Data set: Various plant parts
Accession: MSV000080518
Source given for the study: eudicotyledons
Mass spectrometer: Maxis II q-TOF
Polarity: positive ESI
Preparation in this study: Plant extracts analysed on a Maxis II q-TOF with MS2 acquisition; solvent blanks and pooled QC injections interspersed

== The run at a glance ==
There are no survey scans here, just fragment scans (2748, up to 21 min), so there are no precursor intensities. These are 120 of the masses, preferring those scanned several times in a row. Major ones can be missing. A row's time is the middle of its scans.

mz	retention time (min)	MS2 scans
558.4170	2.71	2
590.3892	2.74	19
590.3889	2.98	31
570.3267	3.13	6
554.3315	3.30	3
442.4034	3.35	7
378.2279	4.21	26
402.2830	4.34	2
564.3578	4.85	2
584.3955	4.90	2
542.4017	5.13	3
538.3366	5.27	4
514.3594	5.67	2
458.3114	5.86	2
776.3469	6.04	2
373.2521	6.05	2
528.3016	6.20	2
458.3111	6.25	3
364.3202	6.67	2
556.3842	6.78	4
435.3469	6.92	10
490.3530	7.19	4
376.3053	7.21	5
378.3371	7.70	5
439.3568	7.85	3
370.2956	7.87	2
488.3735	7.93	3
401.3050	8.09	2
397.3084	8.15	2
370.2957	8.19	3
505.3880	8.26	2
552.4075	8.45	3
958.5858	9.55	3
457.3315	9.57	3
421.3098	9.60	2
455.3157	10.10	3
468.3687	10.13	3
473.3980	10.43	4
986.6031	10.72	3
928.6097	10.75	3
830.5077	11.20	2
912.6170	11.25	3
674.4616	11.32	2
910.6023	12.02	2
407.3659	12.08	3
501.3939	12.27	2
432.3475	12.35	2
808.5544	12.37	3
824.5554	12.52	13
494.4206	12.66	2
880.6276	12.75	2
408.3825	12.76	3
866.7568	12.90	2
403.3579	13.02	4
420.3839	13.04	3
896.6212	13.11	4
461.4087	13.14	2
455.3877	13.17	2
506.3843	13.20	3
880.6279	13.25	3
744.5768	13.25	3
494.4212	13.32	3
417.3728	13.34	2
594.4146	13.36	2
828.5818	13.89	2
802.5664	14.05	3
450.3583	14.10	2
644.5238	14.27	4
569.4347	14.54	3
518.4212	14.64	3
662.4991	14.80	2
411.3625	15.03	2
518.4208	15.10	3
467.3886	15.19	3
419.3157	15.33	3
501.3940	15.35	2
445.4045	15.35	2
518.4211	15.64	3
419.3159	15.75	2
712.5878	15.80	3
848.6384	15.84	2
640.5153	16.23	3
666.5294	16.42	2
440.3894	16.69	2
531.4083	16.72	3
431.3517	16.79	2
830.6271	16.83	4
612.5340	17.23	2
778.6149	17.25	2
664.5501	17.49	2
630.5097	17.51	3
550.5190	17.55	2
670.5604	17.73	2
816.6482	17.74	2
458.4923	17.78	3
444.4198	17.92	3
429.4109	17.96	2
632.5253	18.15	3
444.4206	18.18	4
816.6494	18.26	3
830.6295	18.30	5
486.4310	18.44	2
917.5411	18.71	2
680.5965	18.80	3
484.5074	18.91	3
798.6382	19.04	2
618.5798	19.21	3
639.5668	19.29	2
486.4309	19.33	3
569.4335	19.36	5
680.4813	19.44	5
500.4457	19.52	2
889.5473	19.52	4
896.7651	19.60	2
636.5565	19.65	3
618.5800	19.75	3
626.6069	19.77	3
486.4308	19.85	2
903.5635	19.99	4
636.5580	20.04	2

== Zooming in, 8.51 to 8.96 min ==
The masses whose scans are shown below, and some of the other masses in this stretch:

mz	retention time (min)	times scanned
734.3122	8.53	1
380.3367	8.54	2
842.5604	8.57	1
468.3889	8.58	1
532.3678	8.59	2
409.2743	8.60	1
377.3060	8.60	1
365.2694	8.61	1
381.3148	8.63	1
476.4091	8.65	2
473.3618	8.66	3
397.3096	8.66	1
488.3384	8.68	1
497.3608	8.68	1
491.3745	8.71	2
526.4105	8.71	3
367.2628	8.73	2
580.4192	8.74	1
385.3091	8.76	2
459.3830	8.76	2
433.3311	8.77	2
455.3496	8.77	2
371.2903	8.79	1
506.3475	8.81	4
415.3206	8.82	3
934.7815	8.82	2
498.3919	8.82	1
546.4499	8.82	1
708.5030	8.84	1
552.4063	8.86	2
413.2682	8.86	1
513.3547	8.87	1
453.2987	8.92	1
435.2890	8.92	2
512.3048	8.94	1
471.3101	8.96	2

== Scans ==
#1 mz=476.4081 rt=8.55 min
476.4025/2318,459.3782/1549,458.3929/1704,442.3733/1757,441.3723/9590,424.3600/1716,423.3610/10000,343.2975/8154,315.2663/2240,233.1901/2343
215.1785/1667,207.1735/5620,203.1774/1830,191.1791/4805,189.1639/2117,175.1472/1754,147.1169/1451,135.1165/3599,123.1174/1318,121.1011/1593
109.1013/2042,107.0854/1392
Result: Likely formula C30H50O3 ([M+NH4]+, ion C30H54NO3+).
Assigned peaks: 107.0854 C8H11+; 109.1013 C8H13+; 189.1639 C14H21+; 191.1791 C14H23+; 207.1735 C14H23O+; 215.1785 C16H23+; 233.1901 C16H25O+; 423.3610 C30H47O+ loss of 2 H2O + NH3; 441.3723 C30H49O2+ loss of H2O + NH3

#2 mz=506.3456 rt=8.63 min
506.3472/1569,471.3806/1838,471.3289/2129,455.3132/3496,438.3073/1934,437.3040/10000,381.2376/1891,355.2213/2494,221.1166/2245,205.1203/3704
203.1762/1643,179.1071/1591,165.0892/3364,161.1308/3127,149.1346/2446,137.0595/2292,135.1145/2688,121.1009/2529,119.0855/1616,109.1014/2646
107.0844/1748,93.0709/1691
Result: Ion formula probably C29H48NO6+. This scan alone may not settle the call.

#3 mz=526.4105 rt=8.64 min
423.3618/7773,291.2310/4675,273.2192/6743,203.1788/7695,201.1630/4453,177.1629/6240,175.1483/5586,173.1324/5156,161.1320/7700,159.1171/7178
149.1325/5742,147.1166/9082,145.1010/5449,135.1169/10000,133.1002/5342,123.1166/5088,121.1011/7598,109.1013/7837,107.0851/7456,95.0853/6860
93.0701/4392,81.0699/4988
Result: Likely formula C30H52O6 ([M+NH4]+, ion C30H56NO6+).
Assigned peaks: 81.0699 C6H9+; 93.0701 C7H9+; 95.0853 C7H11+; 107.0851 C8H11+; 109.1013 C8H13+; 145.1010 C11H13+; 173.1324 C13H17+; 177.1629 C13H21+; 201.1630 C15H21+; 291.2310 C19H31O2+

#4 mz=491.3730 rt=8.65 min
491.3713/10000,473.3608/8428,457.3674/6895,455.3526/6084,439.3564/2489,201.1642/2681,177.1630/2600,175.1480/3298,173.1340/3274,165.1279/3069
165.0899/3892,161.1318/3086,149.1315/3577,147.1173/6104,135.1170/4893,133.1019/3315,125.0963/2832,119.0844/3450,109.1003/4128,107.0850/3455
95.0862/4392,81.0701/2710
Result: The ion is C30H51O5+.
Assigned peaks: 81.0701 C6H9+; 95.0862 C7H11+; 107.0850 C8H11+; 109.1003 C8H13+; 125.0963 C8H13O+; 165.1279 C11H17O+; 177.1630 C13H21+; 201.1642 C15H21+; 455.3526 C30H47O3+ loss of 2 H2O; 473.3608 C30H49O4+ loss of H2O; 491.3713 C30H51O5+ (precursor)

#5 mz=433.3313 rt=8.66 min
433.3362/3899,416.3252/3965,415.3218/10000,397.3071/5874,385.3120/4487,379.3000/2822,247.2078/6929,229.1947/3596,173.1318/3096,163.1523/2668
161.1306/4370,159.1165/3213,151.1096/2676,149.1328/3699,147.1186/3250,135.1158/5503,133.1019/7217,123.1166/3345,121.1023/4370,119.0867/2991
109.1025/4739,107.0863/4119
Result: The ion is C27H45O4+.

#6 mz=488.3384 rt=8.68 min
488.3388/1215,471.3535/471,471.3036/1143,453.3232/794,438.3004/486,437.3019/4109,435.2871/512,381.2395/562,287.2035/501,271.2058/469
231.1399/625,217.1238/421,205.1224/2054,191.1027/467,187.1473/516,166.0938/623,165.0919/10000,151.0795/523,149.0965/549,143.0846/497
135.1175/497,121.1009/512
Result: Small ions: 149.0965 C10H13O+. No confident formula. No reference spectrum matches.

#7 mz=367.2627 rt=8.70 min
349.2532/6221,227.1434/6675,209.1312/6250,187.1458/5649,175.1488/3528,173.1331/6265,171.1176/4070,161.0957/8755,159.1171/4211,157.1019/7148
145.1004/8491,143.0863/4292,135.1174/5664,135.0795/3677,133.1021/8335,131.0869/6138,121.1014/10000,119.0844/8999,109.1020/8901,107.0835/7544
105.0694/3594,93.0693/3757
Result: The ion is C25H35O2+.
Possible structures (probability): CC(C=O)=CC=CC=C(C)C=CC=C(C)C=CC1C(C)=CC(O)CC1(C)C as [M+H]+ (19%); CC(C=O)=CC=CC=C(C)C=CC=C(C)C=CC1(O)C(C)(C)CCCC1(C)O as [M+H-H2O]+ (8%); none of these (73%)
Assigned peaks: 93.0693 C7H9+; 105.0694 C8H9+; 109.1020 C8H13+; 135.0795 C9H11O+; 143.0863 C11H11+; 145.1004 C11H13+; 157.1019 C12H13+; 161.0957 C11H13O+; 171.1176 C13H15+; 173.1331 C13H17+; 227.1434 C16H19O+; 349.2532 C25H33O+ loss of H2O

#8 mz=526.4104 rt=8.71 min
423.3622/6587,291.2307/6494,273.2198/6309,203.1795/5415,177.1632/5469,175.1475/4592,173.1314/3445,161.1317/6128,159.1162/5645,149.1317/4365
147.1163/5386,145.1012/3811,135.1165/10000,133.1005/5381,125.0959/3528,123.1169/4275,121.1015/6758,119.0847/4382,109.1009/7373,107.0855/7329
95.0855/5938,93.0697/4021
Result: Likely formula C30H52O6 ([M+NH4]+, ion C30H56NO6+).
Assigned peaks: 93.0697 C7H9+; 95.0855 C7H11+; 107.0855 C8H11+; 109.1009 C8H13+; 119.0847 C9H11+; 125.0959 C8H13O+; 145.1012 C11H13+; 173.1314 C13H17+; 177.1632 C13H21+; 291.2307 C19H31O2+

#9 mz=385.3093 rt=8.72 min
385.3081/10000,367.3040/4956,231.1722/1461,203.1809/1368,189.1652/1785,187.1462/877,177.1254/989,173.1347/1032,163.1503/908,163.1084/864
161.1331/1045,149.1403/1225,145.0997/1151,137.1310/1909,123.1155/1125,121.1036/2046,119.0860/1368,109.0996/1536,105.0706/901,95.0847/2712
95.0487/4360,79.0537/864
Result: Ion formula probably C26H41O2+.

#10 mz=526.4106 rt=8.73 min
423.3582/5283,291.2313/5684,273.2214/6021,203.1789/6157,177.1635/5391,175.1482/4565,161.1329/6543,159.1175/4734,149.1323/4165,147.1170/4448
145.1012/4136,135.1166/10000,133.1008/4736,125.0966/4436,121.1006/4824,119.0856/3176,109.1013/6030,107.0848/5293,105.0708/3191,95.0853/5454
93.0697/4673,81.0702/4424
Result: Likely formula C30H52O6 ([M+NH4]+, ion C30H56NO6+).
Assigned peaks: 81.0702 C6H9+; 93.0697 C7H9+; 95.0853 C7H11+; 105.0708 C8H9+; 107.0848 C8H11+; 109.1013 C8H13+; 119.0856 C9H11+; 125.0966 C8H13O+; 145.1012 C11H13+; 177.1635 C13H21+; 273.2214 C19H29O+; 291.2313 C19H31O2+

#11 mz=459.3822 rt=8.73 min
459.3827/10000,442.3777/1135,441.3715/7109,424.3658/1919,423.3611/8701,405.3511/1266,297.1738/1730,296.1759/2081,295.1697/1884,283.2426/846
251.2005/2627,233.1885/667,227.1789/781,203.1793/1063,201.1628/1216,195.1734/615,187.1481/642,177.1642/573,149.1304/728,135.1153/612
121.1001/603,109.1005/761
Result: Likely formula C30H50O3 ([M+H]+, ion C30H51O3+).
Assigned peaks: 109.1005 C8H13+; 177.1642 C13H21+; 187.1481 C14H19+; 195.1734 C13H23O+; 201.1628 C15H21+; 227.1789 C17H23+; 251.2005 C16H27O2+; 283.2426 C21H31+; 405.3511 C30H45+ loss of 3 H2O; 423.3611 C30H47O+ loss of 2 H2O; 441.3715 C30H49O2+ loss of H2O; 459.3827 C30H51O3+ (precursor)

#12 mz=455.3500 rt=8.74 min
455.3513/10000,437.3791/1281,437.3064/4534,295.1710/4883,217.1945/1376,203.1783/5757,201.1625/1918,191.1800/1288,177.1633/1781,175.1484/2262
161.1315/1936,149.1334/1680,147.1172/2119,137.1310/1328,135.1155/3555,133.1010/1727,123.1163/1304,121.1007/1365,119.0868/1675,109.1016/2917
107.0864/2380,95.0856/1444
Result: Ion formula probably C30H47O3+.

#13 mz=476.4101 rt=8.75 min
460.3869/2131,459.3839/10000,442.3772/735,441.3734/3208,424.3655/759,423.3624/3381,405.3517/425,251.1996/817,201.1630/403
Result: The ion is C30H54NO3+.
Assigned peaks: 201.1630 C15H21+; 251.1996 C16H27O2+; 405.3517 C30H45+; 423.3624 C30H47O+ loss of 2 H2O + NH3; 441.3734 C30H49O2+ loss of H2O + NH3; 459.3839 C30H51O3+ loss of NH3

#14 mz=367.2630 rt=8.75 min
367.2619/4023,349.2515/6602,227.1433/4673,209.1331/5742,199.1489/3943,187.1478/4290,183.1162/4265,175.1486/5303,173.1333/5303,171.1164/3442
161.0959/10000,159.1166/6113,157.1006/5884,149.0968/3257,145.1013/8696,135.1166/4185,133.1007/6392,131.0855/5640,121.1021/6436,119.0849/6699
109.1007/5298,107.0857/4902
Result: The ion is C25H35O2+.
Possible structures (probability): CC(C=O)=CC=CC=C(C)C=CC=C(C)C=CC1C(C)=CC(O)CC1(C)C as [M+H]+ (19%); CC(C=O)=CC=CC=C(C)C=CC=C(C)C=CC1(O)C(C)(C)CCCC1(C)O as [M+H-H2O]+ (8%); none of these (73%)
Assigned peaks: 107.0857 C8H11+; 109.1007 C8H13+; 119.0849 C9H11+; 131.0855 C10H11+; 145.1013 C11H13+; 149.0968 C10H13O+; 157.1006 C12H13+; 161.0959 C11H13O+; 171.1164 C13H15+; 173.1333 C13H17+; 183.1162 C14H15+; 187.1478 C14H19+; 199.1489 C15H19+; 209.1331 C16H17+; 227.1433 C16H19O+; 349.2515 C25H33O+ loss of H2O; 367.2619 C25H35O2+ (precursor)

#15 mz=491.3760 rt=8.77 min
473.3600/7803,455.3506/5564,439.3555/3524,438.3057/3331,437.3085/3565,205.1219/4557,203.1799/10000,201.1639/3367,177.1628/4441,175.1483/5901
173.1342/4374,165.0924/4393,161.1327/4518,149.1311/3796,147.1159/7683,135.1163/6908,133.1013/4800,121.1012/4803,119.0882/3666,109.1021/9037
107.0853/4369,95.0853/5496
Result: Small ions: 107.0853 C8H11+, 95.0853 C7H11+. No confident formula. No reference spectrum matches.

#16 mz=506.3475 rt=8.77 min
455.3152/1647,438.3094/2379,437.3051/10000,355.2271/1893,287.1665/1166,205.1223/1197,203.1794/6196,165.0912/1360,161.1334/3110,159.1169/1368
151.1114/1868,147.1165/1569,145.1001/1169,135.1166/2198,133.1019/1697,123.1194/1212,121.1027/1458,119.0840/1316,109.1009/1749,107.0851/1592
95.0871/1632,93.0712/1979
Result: Likely formula C29H44O6 ([M+NH4]+, ion C29H48NO6+).

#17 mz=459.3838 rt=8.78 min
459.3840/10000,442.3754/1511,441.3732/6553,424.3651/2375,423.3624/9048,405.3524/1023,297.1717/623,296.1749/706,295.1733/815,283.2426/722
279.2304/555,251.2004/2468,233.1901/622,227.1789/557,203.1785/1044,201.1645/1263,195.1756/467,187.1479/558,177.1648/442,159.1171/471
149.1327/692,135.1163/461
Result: The ion is C30H51O3+.
Assigned peaks: 187.1479 C14H19+; 201.1645 C15H21+; 227.1789 C17H23+; 233.1901 C16H25O+; 251.2004 C16H27O2+; 283.2426 C21H31+; 405.3524 C30H45+ loss of 3 H2O; 423.3624 C30H47O+ loss of 2 H2O; 441.3732 C30H49O2+ loss of H2O; 459.3840 C30H51O3+ (precursor)

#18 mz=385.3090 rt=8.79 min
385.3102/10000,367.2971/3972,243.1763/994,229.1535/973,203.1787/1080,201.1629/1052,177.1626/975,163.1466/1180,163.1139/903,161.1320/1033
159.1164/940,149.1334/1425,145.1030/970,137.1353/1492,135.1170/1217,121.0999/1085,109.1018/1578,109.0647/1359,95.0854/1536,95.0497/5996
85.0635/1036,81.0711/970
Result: Ion formula probably C26H41O2+.

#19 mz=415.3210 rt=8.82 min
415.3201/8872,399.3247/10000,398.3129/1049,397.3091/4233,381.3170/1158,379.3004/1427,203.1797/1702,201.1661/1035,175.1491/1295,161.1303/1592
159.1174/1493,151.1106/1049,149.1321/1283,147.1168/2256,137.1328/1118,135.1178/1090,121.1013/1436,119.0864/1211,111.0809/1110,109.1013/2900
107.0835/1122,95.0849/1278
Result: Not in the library, but it fragments like 3-hydroxy-5-cholestenoic acid (CC(CCCC(C)C1CCC2C3CC=C4CC(O)CCC4(C)C3CCC12C)C(=O)O) offset by -2.0157 = -H2. So [M+H]+ of C27H42O3. The link is tentative.
Assigned peaks: 95.0849 C7H11+; 109.1013 C8H13+; 119.0864 C9H11+; 379.3004 C27H39O+ loss of 2 H2O; 397.3091 C27H41O2+ loss of H2O; 415.3201 C27H43O3+ (precursor)

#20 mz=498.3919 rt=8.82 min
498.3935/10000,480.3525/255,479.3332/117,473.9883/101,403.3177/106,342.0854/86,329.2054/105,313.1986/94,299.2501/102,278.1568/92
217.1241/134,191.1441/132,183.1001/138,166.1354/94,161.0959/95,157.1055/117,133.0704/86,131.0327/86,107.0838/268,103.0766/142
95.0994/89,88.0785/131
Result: The ion is C30H53NNaO3+. Another ion of the same compound would help confirm this.

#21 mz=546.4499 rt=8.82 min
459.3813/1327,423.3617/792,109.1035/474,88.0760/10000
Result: Ion formula probably C34H60NO4+.
Possible structures (probability): CCCC(=O)NC1CCC2(C)C(CCC3(C)C2CC(O)C2C(C4(C)CCC(C(C)(C)O)O4)CCC23C)C1(C)C as [M+H]+ (18%); CCC(CCC(C)C1CCC2C3CC=C4CC(OC(=O)OCCNCCO)CCC4(C)C3CCC12C)C(C)C as [M+H]+ (6%); C=CC(=O)OCCOCCOC1CCC2(C)C(=CCC3C2CCC2(C)C(C(C)CCCC(C)C)CCC32)C1 as [M+NH4]+ (5%); none of these (71%)
Assigned peaks: 88.0760 C4H10NO+; 459.3813 C30H51O3+ loss of C4H9NO

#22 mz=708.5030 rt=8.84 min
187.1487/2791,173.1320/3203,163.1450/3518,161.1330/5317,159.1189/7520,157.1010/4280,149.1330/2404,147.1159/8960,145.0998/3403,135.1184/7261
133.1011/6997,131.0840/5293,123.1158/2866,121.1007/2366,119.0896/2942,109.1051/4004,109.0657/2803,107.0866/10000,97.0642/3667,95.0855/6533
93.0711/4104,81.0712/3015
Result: Small ions: 173.1320 C13H17+, 157.1010 C12H13+, 95.0855 C7H11+. No confident formula. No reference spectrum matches.

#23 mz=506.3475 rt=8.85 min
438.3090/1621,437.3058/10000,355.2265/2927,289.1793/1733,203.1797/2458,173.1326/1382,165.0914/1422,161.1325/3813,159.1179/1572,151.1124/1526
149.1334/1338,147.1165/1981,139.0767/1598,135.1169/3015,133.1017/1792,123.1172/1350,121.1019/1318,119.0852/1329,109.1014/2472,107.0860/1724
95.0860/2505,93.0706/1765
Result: Likely formula C29H44O6 ([M+NH4]+, ion C29H48NO6+).
Assigned peaks: 93.0706 C7H9+; 95.0860 C7H11+; 107.0860 C8H11+; 109.1014 C8H13+; 119.0852 C9H11+; 151.1124 C10H15O+; 165.0914 C10H13O2+; 173.1326 C13H17+; 289.1793 C18H25O3+

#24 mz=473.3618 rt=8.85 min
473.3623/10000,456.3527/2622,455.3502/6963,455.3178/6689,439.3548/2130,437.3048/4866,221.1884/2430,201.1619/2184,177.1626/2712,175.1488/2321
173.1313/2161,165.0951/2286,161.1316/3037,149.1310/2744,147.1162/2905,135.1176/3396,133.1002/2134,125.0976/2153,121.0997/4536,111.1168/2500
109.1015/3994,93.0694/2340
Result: The ion is C30H49O4+.

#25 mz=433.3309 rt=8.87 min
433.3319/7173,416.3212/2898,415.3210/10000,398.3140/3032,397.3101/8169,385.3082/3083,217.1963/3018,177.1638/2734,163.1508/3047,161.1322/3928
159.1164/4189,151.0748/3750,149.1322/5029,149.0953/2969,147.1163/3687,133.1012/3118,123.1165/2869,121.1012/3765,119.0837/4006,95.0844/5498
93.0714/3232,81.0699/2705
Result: The ion is C27H45O4+. Class: Steroids and steroid derivatives.
Possible structures for C27H44O4 [M+H]+ (probability): Calcitetrol, C=C1C(=CC=C2CCCC3(C)C2CCC3C(C)CCC(O)C(C)(C)O)CC(O)CC1O (17%); 1alpha,23S,25-trihydroxycholecalciferol, C=C1C(=CC=C2CCCC3(C)C2CCC3C(C)CC(O)CC(C)(C)O)CC(O)CC1O (6%); none of these (77%)
Assigned peaks: 81.0699 C6H9+; 149.0953 C10H13O+; 151.0748 C9H11O2+; 177.1638 C13H21+; 385.3082 C26H41O2+ loss of CH4O2; 397.3101 C27H41O2+ loss of 2 H2O; 415.3210 C27H43O3+ loss of H2O; 433.3319 C27H45O4+ (precursor)

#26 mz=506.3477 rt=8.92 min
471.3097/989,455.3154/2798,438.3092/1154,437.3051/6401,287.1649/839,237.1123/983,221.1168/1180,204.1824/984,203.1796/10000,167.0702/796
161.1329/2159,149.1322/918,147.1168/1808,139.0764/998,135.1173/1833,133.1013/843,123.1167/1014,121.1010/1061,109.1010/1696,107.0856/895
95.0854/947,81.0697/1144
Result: Likely formula C29H44O6 ([M+NH4]+, ion C29H48NO6+).
Assigned peaks: 81.0697 C6H9+; 95.0854 C7H11+; 107.0856 C8H11+; 109.1010 C8H13+; 167.0702 C9H11O3+; 221.1168 C13H17O3+; 237.1123 C13H17O4+; 287.1649 C18H23O3+; 471.3097 C29H43O5+ loss of H2O + NH3

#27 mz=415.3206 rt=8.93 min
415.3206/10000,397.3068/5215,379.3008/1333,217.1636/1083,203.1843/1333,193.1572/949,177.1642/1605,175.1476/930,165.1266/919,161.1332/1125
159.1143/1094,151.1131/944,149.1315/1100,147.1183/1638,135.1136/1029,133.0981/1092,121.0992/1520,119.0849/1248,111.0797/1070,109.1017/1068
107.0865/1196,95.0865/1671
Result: The ion is C27H43O3+.

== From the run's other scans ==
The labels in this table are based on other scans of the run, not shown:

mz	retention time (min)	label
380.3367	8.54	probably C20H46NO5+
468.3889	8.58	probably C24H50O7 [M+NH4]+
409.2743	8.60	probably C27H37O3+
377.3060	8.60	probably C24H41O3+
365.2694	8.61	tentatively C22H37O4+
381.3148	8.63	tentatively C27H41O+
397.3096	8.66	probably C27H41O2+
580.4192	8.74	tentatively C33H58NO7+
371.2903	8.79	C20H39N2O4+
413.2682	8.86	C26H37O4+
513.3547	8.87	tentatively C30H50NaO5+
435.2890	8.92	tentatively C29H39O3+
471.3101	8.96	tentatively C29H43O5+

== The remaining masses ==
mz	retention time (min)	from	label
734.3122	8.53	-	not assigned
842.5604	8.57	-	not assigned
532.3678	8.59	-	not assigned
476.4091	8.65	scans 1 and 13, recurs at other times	probably C30H50O3 [M+NH4]+ (perhaps background, or a peak's tail)
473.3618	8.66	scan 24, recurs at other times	probably C30H49O4+ (perhaps background, or a peak's tail)
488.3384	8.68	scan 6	not assigned
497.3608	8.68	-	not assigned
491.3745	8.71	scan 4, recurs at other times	C30H51O5+ (perhaps background, or a peak's tail)
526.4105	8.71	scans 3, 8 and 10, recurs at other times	probably C30H52O6 [M+NH4]+ (perhaps background, or a peak's tail)
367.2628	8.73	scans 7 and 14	C25H35O2+
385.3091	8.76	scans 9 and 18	tentatively C26H41O2+
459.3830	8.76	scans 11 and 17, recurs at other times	probably C30H50O3 [M+H]+ (perhaps background, or a peak's tail)
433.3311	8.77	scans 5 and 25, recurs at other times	probably C27H45O4+ (perhaps background, or a peak's tail)
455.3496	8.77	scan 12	tentatively C30H47O3+
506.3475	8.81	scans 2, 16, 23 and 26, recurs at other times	probably C29H44O6 [M+NH4]+ (perhaps background, or a peak's tail)
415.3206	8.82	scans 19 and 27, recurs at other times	probably C27H42O3 [M+H]+ (perhaps background, or a peak's tail)
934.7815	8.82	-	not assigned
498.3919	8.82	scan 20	probably C30H53NNaO3+
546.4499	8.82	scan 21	tentatively C34H60NO4+
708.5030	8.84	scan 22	not assigned
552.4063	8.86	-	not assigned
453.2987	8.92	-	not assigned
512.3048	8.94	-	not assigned